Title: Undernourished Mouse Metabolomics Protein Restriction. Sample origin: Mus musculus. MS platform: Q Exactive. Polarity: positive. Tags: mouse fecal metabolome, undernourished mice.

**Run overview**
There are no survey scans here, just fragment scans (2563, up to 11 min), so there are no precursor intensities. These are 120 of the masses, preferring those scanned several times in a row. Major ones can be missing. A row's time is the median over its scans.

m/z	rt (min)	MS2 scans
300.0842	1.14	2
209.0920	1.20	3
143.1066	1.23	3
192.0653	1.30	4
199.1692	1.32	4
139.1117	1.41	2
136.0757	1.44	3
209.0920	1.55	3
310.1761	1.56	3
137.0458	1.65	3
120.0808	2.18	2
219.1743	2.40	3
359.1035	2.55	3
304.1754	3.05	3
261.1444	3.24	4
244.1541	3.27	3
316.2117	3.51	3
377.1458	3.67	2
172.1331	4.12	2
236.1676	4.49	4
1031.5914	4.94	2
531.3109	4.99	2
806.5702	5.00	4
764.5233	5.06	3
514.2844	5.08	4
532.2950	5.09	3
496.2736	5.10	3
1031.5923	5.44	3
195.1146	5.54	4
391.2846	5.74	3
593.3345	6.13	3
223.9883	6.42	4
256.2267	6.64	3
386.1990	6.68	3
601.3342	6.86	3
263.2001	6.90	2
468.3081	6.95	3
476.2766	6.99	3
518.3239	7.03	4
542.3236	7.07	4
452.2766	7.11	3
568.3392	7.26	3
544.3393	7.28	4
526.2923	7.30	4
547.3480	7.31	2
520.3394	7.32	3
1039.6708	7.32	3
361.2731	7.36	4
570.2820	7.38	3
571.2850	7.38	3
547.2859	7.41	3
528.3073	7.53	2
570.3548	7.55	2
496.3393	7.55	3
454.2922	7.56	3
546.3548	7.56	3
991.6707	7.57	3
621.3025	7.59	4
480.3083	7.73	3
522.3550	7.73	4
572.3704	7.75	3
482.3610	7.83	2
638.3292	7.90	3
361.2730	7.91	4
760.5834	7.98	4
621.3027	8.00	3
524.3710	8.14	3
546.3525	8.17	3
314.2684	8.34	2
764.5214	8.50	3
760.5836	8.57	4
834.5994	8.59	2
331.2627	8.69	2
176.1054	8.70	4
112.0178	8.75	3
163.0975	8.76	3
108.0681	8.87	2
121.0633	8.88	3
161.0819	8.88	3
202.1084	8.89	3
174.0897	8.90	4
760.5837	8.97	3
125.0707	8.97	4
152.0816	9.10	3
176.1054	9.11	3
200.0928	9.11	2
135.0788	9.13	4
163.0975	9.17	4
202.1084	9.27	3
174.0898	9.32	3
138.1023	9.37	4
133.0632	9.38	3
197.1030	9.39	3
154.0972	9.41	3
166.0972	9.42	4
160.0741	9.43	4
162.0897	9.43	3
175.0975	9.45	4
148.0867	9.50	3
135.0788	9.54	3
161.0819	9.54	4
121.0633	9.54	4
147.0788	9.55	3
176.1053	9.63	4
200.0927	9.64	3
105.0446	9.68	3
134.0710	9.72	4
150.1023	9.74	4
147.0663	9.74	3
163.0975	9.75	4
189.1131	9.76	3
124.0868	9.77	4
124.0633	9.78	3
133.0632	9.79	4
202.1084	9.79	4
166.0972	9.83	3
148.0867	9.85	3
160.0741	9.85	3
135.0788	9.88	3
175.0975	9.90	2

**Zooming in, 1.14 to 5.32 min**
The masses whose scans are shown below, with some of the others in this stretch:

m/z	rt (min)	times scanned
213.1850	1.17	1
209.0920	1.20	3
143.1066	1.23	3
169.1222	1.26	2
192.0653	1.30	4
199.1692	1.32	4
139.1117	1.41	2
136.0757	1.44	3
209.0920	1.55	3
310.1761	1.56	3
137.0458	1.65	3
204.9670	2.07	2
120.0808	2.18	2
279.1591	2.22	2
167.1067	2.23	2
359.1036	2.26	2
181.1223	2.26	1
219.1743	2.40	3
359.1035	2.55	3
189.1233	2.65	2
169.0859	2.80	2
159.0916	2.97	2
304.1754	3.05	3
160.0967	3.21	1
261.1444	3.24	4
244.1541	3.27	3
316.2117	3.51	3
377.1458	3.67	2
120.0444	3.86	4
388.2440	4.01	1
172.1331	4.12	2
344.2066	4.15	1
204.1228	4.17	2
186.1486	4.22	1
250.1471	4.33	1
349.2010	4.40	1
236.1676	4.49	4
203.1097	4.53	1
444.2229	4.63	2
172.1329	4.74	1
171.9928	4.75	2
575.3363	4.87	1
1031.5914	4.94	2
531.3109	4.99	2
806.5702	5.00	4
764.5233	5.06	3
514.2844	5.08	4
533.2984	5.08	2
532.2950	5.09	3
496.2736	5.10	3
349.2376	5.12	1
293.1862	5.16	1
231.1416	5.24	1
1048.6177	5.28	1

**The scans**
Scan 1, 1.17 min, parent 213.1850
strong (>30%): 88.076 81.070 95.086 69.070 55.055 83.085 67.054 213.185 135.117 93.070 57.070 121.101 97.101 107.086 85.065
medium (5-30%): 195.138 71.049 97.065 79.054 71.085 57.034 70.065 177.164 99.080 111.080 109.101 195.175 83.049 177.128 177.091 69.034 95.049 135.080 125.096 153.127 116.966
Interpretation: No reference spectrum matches. No formula scored well. Mass differences fit H2O to 195.175, 2 H2O to 177.164. Small ions: 125.096 C8H13O+, 111.080 C7H11O+, 109.101 C8H13+, 99.080 C6H11O+, 97.101 C7H13+, 97.065 C6H9O+, 95.086 C7H11+, 85.065 C5H9O+, 83.085 C6H11+, 83.049 C5H7O+, 81.070 C6H9+, 71.085 C5H11+, 71.049 C4H7O+, 69.070 C5H9+, 69.034 C4H5O+, 67.054 C5H7+, 57.070 C4H9+, 57.034 C3H5O+, 55.055 C4H7+.

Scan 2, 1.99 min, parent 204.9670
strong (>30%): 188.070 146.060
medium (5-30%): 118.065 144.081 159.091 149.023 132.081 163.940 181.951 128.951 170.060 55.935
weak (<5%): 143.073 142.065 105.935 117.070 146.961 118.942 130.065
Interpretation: Likely inorganic or metal-containing ion. This scan alone may not settle the call. Confidence 0.77.

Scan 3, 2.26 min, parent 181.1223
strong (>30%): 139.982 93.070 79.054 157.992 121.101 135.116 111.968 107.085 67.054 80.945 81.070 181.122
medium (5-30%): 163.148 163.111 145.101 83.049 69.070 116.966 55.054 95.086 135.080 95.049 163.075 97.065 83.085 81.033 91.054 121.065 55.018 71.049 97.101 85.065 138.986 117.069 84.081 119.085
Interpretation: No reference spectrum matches. No formula scored well. Mass differences fit H2O to 163.111, 2 H2O to 145.101, CH2O2 to 135.116, C2H4O2 to 121.101. Small ions: 163.111 C11H15O+, 135.116 C10H15+, 135.080 C9H11O+, 121.101 C9H13+, 121.065 C8H9O+, 119.085 C9H11+, 107.085 C8H11+, 97.101 C7H13+, 97.065 C6H9O+, 95.086 C7H11+, 95.049 C6H7O+, 93.070 C7H9+, 91.054 C7H7+, 85.065 C5H9O+, 83.085 C6H11+, 83.049 C5H7O+, 81.070 C6H9+, 81.033 C5H5O+, 79.054 C6H7+, 71.049 C4H7O+, 69.070 C5H9+, 67.054 C5H7+, 55.054 C4H7+, 55.018 C3H3O+. Often a marker: 91.054 (benzyl or tropylium); isomers are possible.

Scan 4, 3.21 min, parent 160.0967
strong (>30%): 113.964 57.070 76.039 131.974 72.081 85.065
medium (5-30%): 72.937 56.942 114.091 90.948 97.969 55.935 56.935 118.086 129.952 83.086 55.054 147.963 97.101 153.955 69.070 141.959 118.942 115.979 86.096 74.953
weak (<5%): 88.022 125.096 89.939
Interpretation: Likely formula C7H13NO3 ([M+H]+, ion C7H14NO3+). Confidence 0.97.
Possible structures for C7H13NO3 [M+H]+ (probability):
Gly-C5:0, CCCCC(=O)NCC(=O)O, p=0.30
Isovalerylglycine, CC(C)CC(=O)NCC(=O)O, p=0.15
2-methylbutyrylglycine, CCC(C)C(=O)NCC(=O)O, p=0.05
not listed, p=0.50
Peak assignments:
m/z 55.054 C4H7+
m/z 57.070 C4H9+
m/z 69.070 C5H9+
m/z 72.081 C4H10N+
m/z 76.039 C2H6NO2+
m/z 83.086 C6H11+
m/z 85.065 C5H9O+
m/z 86.096 C5H12N+
m/z 114.091 C6H12NO+
m/z 118.086 C5H12NO2+

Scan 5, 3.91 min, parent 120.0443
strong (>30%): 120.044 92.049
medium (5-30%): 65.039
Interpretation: Likely formula C7H5NO ([M+H]+, ion C7H6NO+). Confidence 0.98.
Possible structures for C7H5NO [M+H]+ (probability):
2-Hydroxybenzonitrile, N#Cc1ccccc1O, p=0.44
4-Hydroxybenzonitrile, N#Cc1ccc(O)cc1, p=0.18
Anthranil, c1ccc2nocc2c1, p=0.04
not listed, p=0.34
Peak assignments:
m/z 65.039 C5H5+
m/z 92.049 C6H6N+
m/z 120.044 C7H6NO+ (precursor)

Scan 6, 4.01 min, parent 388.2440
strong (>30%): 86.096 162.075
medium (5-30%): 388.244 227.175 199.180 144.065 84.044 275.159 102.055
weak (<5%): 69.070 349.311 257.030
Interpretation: Likely formula C18H33N3O6 ([M+H]+, ion C18H34N3O6+). Confidence 0.99.
Peak assignments:
m/z 84.044 C4H6NO+
m/z 86.096 C5H12N+
m/z 102.055 C4H8NO2+
m/z 144.065 C6H10NO3+
m/z 162.075 C6H12NO4+
m/z 199.180 C11H23N2O+
m/z 227.175 C12H23N2O2+
m/z 275.159 C12H23N2O5+
m/z 388.244 C18H34N3O6+ (precursor)

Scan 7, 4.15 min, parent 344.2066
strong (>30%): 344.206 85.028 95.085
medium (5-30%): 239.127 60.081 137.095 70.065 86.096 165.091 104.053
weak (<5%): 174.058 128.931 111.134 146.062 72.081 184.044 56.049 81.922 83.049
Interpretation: acylcarnitine; CAR 10:2;O2; C17H29NO6; [M+H]+. The places of the oxygens and of any double bond are not determined.
Peak assignments:
m/z 56.049 C3H6N+
m/z 60.081 C3H10N+
m/z 70.065 C4H8N+
m/z 72.081 C4H10N+
m/z 83.049 C5H7O+
m/z 85.028 C4H5O2+
m/z 86.096 C5H12N+
m/z 95.085 C7H11+
m/z 137.095 C9H13O+
m/z 165.091 C10H13O2+
m/z 239.127 C13H19O4+
m/z 344.206 C17H30NO6+ (precursor)

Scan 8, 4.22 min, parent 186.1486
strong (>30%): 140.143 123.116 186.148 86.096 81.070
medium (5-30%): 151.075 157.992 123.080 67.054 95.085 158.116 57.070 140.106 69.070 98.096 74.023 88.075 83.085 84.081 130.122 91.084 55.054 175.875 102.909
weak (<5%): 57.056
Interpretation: Likely formula C10H19NO2 ([M+H]+, ion C10H20NO2+). Confidence 0.85.
Possible structures for C10H19NO2 [M+H]+ (probability):
2-aminodec-9-enoic acid, C=CCCCCCCC(N)C(=O)O, p=0.14
5-pentylpyrrolidine-2-carboxylic acid, CCCCCC1CCC(C(=O)O)N1, p=0.12
6-butylpiperidine-2-carboxylic acid, CCCCC1CCCC(C(=O)O)N1, p=0.03
not listed, p=0.71
Peak assignments:
m/z 55.054 C4H7+
m/z 57.070 C4H9+
m/z 67.054 C5H7+
m/z 69.070 C5H9+
m/z 74.023 C2H4NO2+
m/z 81.070 C6H9+
m/z 83.085 C6H11+
m/z 84.081 C5H10N+
m/z 86.096 C5H12N+
m/z 88.075 C4H10NO+
m/z 95.085 C7H11+
m/z 98.096 C6H12N+
m/z 123.080 C8H11O+
m/z 123.116 C9H15+
m/z 130.122 C7H16NO+
m/z 140.106 C8H14NO+
m/z 140.143 C9H18N+
m/z 158.116 C8H16NO2+
m/z 186.148 C10H20NO2+ (precursor)

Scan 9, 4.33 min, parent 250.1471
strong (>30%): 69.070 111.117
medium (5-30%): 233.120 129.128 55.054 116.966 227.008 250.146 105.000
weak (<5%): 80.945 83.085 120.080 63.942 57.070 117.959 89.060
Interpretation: The ion is C11H24NO3S+. Confidence 1.00. Class: Carboxylic acids and derivatives.
Peak assignments:
m/z 55.054 C4H7+
m/z 69.070 C5H9+
m/z 83.085 C6H11+
m/z 105.000 C3H5O2S+
m/z 111.117 C8H15+
m/z 129.128 C8H17O+
m/z 233.120 C11H21O3S+
m/z 250.146 C11H24NO3S+ (precursor)

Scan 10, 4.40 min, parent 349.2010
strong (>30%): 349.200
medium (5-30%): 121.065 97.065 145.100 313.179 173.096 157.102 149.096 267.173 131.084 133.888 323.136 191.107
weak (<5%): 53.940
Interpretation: The ion is C20H29O5+. Confidence 0.91.
Possible structures for C20H28O5 [M+H]+ (probability):
CC12CCC3C(CCC4=CC(=O)CCC43CO)C1(O)CCC2C(=O)O, p=0.13
CC12CCC(=O)C=C1CCC1C2C(O)CC2(C)C1CCC2(O)C(=O)O, p=0.09
CC(=O)C1C(O)C(O)C2C1CC(O)C1C2CCC2=CC(=O)CCC21C, p=0.07
not listed, p=0.71
Peak assignments:
m/z 97.065 C6H9O+
m/z 121.065 C8H9O+
m/z 145.100 C11H13+
m/z 149.096 C10H13O+
m/z 157.102 C12H13+
m/z 173.096 C12H13O+
m/z 267.173 C19H23O+
m/z 313.179 C20H25O3+
m/z 349.200 C20H29O5+ (precursor)

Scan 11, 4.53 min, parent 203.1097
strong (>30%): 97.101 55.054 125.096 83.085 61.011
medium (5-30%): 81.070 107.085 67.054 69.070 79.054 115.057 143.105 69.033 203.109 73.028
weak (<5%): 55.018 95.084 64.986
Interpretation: The ion is C10H19O2S+. Confidence 0.98.
Peak assignments:
m/z 55.018 C3H3O+
m/z 55.054 C4H7+
m/z 61.011 C2H5S+
m/z 67.054 C5H7+
m/z 69.033 C4H5O+
m/z 69.070 C5H9+
m/z 73.028 C3H5O2+
m/z 79.054 C6H7+
m/z 81.070 C6H9+
m/z 83.085 C6H11+
m/z 95.084 C7H11+
m/z 97.101 C7H13+
m/z 107.085 C8H11+
m/z 115.057 C6H11S+
m/z 125.096 C8H13O+
m/z 203.109 C10H19O2S+ (precursor)

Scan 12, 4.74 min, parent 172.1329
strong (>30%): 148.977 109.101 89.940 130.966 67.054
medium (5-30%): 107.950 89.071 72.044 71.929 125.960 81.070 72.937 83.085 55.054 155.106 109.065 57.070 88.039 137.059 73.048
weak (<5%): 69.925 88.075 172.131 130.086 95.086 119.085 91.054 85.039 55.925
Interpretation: The ion is C9H18NO2+. Some main peaks are unassigned, so the spectrum may be mixed.

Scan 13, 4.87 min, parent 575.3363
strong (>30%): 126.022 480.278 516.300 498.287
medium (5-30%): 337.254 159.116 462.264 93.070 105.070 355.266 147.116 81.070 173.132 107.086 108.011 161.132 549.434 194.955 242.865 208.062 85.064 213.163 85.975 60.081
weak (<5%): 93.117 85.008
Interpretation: Likely formula C28H47NO8S ([M+NH4]+, ion C28H51N2O8S+). Confidence 0.93. Class: Steroids and steroid derivatives.
Peak assignments:
m/z 60.081 C3H10N+
m/z 81.070 C6H9+
m/z 85.064 C5H9O+
m/z 93.070 C7H9+
m/z 105.070 C8H9+
m/z 107.086 C8H11+
m/z 108.011 C2H6NO2S+
m/z 126.022 C2H8NO3S+
m/z 147.116 C11H15+
m/z 159.116 C12H15+
m/z 161.132 C12H17+
m/z 173.132 C13H17+
m/z 213.163 C16H21+
m/z 355.266 C21H39O2S+
m/z 462.264 C26H40NO4S+
m/z 480.278 C26H42NO5S+
m/z 498.287 C26H44NO6S+

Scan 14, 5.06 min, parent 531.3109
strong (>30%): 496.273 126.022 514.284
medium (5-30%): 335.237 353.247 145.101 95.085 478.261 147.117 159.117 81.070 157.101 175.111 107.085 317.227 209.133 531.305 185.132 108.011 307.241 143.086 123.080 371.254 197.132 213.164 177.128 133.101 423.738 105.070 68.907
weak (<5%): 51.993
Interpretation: Likely formula C26H43NO7S ([M+NH4]+, ion C26H47N2O7S+). Confidence 0.93. Class: Steroids and steroid derivatives.
Possible structures for C26H43NO7S [M+NH4]+ (probability):
7-oxo-taurodeoxycholate, CC(CCC(=O)NCCS(=O)(=O)O)C1CCC2C3C(=O)CC4CC(O)CCC4(C)C3CC(O)C12C, p=0.17
CC(CCC(=O)NCCS(=O)(=O)O)C1CCC2C3C(=O)C(O)C4CC(O)CCC4(C)C3CCC12C (in silico), p=0.09
not listed, p=0.74
Peak assignments:
m/z 81.070 C6H9+
m/z 95.085 C7H11+
m/z 105.070 C8H9+
m/z 107.085 C8H11+
m/z 108.011 C2H6NO2S+
m/z 123.080 C8H11O+
m/z 126.022 C2H8NO3S+
m/z 133.101 C10H13+
m/z 143.086 C11H11+
m/z 145.101 C11H13+
m/z 147.117 C11H15+
m/z 157.101 C12H13+
m/z 159.117 C12H15+
m/z 175.111 C12H15O+
m/z 185.132 C14H17+
m/z 197.132 C15H17+
m/z 209.133 C16H17+
m/z 371.254 C19H35N2O5+
m/z 478.261 C26H40NO5S+
m/z 496.273 C26H42NO6S+
m/z 531.305 C26H47N2O7S+ (precursor)

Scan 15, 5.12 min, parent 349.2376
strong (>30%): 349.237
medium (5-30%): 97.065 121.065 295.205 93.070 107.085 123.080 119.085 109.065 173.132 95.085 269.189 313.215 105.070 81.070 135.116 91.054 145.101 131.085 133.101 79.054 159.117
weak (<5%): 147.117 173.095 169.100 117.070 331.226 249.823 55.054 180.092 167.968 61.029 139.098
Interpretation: Likely formula C21H32O4 ([M+H]+, ion C21H33O4+). Confidence 0.95.
Possible structures for C21H32O4 [M+H]+ (probability):
20beta-dihydrocorticosterone, CC12CCC(=O)C=C1CCC1C2C(O)CC2(C)C(C(O)CO)CCC12, p=0.52
CC12CCC3C(CCC4=CC(=O)CC(O)C43C)C1CCC2C(O)CO, p=0.05
not listed, p=0.43
Peak assignments:
m/z 55.054 C4H7+
m/z 61.029 C2H5O2+
m/z 79.054 C6H7+
m/z 81.070 C6H9+
m/z 91.054 C7H7+
m/z 93.070 C7H9+
m/z 95.085 C7H11+
m/z 97.065 C6H9O+
m/z 105.070 C8H9+
m/z 107.085 C8H11+
m/z 109.065 C7H9O+
m/z 117.070 C9H9+
m/z 119.085 C9H11+
m/z 121.065 C8H9O+
m/z 123.080 C8H11O+
m/z 131.085 C10H11+
m/z 133.101 C10H13+
m/z 135.116 C10H15+
m/z 145.101 C11H13+
m/z 147.117 C11H15+
m/z 159.117 C12H15+
m/z 169.100 C13H13+
m/z 173.095 C12H13O+
m/z 173.132 C13H17+
m/z 269.189 C19H25O+
m/z 295.205 C21H27O+
m/z 313.215 C21H29O2+
m/z 331.226 C21H31O3+
m/z 349.237 C21H33O4+ (precursor)

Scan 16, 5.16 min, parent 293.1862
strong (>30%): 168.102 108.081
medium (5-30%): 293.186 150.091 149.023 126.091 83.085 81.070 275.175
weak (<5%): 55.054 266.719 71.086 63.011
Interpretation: The ion is C16H25N2O3+. Confidence 0.98.
Peak assignments:
m/z 55.054 C4H7+
m/z 81.070 C6H9+
m/z 83.085 C6H11+
m/z 108.081 C7H10N+
m/z 126.091 C7H12NO+
m/z 149.023 C8H5O3+
m/z 150.091 C9H12NO+
m/z 168.102 C9H14NO2+
m/z 275.175 C16H23N2O2+
m/z 293.186 C16H25N2O3+ (precursor)

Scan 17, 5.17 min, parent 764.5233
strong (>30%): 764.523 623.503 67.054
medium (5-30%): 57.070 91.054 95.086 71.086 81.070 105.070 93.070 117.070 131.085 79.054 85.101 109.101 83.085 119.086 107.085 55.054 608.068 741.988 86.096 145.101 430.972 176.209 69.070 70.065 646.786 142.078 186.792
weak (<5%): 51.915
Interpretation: PE 38:6, C43H74NO8P, [M+H]+; phosphatidylethanolamine by its class-specific fragments.
Peak assignments:
m/z 55.054 C4H7+
m/z 57.070 C4H9+
m/z 67.054 C5H7+
m/z 69.070 C5H9+
m/z 70.065 C4H8N+
m/z 71.086 C5H11+
m/z 79.054 C6H7+
m/z 81.070 C6H9+
m/z 83.085 C6H11+
m/z 85.101 C6H13+
m/z 91.054 C7H7+
m/z 93.070 C7H9+
m/z 95.086 C7H11+
m/z 105.070 C8H9+
m/z 107.085 C8H11+
m/z 109.101 C8H13+
m/z 117.070 C9H9+
m/z 119.086 C9H11+
m/z 131.085 C10H11+
m/z 145.101 C11H13+
m/z 623.503 C41H67O4+
m/z 764.523 C43H75NO8P+ (precursor)

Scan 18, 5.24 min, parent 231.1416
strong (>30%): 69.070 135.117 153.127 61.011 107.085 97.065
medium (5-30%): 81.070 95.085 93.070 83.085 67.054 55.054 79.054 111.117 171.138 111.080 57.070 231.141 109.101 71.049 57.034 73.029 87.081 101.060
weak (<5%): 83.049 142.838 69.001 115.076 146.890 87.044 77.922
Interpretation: The ion is C12H23O2S+. Confidence 0.99.
Peak assignments:
m/z 55.054 C4H7+
m/z 57.034 C3H5O+
m/z 57.070 C4H9+
m/z 61.011 C2H5S+
m/z 67.054 C5H7+
m/z 69.070 C5H9+
m/z 71.049 C4H7O+
m/z 73.029 C3H5O2+
m/z 79.054 C6H7+
m/z 81.070 C6H9+
m/z 83.049 C5H7O+
m/z 83.085 C6H11+
m/z 87.044 C4H7O2+
m/z 87.081 C5H11O+
m/z 93.070 C7H9+
m/z 95.085 C7H11+
m/z 97.065 C6H9O+
m/z 101.060 C5H9O2+
m/z 107.085 C8H11+
m/z 109.101 C8H13+
m/z 111.080 C7H11O+
m/z 111.117 C8H15+
m/z 115.076 C6H11O2+
m/z 135.117 C10H15+
m/z 153.127 C10H17O+
m/z 171.138 C10H19O2+
m/z 231.141 C12H23O2S+ (precursor)

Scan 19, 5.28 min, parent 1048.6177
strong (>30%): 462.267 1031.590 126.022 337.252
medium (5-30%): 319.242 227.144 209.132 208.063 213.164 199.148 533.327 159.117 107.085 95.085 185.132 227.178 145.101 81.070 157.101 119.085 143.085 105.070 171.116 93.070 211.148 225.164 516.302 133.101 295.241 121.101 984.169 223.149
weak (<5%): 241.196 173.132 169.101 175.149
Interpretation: The ion is C52H94N3O14S2+. This ion alone may not settle the call. Confidence 0.98.
Peak assignments:
m/z 81.070 C6H9+
m/z 93.070 C7H9+
m/z 95.085 C7H11+
m/z 105.070 C8H9+
m/z 107.085 C8H11+
m/z 119.085 C9H11+
m/z 121.101 C9H13+
m/z 126.022 C2H8NO3S+
m/z 133.101 C10H13+
m/z 143.085 C11H11+
m/z 145.101 C11H13+
m/z 157.101 C12H13+
m/z 159.117 C12H15+
m/z 169.101 C13H13+
m/z 171.116 C13H15+
m/z 173.132 C13H17+
m/z 175.149 C13H19+
m/z 185.132 C14H17+
m/z 199.148 C15H19+
m/z 208.063 C7H14NO4S+
m/z 211.148 C16H19+
m/z 213.164 C16H21+
m/z 225.164 C17H21+
m/z 227.178 C17H23+
m/z 295.241 C22H31+
m/z 319.242 C24H31+
m/z 1031.590 C52H91N2O14S2+

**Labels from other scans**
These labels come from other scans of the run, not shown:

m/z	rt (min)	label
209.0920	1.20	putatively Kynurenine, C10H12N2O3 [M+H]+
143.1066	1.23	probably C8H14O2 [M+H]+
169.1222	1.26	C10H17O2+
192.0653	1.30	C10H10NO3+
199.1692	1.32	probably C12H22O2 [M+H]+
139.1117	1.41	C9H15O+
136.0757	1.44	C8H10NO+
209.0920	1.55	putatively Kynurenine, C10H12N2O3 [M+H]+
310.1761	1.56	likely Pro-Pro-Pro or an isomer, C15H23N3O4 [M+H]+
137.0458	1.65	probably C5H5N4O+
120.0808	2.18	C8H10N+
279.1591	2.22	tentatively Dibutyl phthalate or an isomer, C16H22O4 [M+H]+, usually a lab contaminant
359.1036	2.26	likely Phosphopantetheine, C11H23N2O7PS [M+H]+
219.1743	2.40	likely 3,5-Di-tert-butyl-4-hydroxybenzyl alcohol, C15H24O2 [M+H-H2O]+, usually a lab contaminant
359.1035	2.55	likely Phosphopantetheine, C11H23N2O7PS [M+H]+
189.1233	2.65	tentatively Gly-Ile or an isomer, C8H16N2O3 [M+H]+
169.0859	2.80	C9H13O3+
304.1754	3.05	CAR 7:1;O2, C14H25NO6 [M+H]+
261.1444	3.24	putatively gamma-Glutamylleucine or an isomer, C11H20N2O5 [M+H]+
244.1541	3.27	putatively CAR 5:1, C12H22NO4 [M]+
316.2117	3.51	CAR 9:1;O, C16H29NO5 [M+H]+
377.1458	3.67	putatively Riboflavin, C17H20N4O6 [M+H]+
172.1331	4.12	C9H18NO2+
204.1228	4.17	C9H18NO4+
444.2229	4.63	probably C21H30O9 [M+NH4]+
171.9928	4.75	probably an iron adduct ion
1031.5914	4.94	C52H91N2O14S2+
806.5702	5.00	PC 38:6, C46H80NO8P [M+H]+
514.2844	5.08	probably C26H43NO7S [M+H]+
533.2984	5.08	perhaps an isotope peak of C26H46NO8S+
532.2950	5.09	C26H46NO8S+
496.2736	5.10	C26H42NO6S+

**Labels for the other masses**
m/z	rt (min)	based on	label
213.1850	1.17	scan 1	unknown
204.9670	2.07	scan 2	probably an inorganic or metal-containing ion
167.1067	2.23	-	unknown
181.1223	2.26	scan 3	unknown
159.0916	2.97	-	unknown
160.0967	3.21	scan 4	probably C7H13NO3 [M+H]+
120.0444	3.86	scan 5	probably C7H5NO [M+H]+
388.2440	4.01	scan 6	probably C18H33N3O6 [M+H]+
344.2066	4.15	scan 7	CAR 10:2;O2, C17H29NO6 [M+H]+
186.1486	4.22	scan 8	probably C10H19NO2 [M+H]+
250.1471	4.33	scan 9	C11H24NO3S+
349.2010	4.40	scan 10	C20H29O5+
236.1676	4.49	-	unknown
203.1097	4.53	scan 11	C10H19O2S+
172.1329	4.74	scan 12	probably C9H18NO2+ (the spectrum may be mixed)
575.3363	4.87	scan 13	probably C28H47NO8S [M+NH4]+
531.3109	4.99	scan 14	probably C26H43NO7S [M+NH4]+
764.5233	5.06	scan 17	PE 38:6, C43H74NO8P [M+H]+
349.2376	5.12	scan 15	probably C21H32O4 [M+H]+
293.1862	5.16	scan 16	C16H25N2O3+
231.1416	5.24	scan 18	C12H23O2S+
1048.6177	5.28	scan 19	probably C52H94N3O14S2+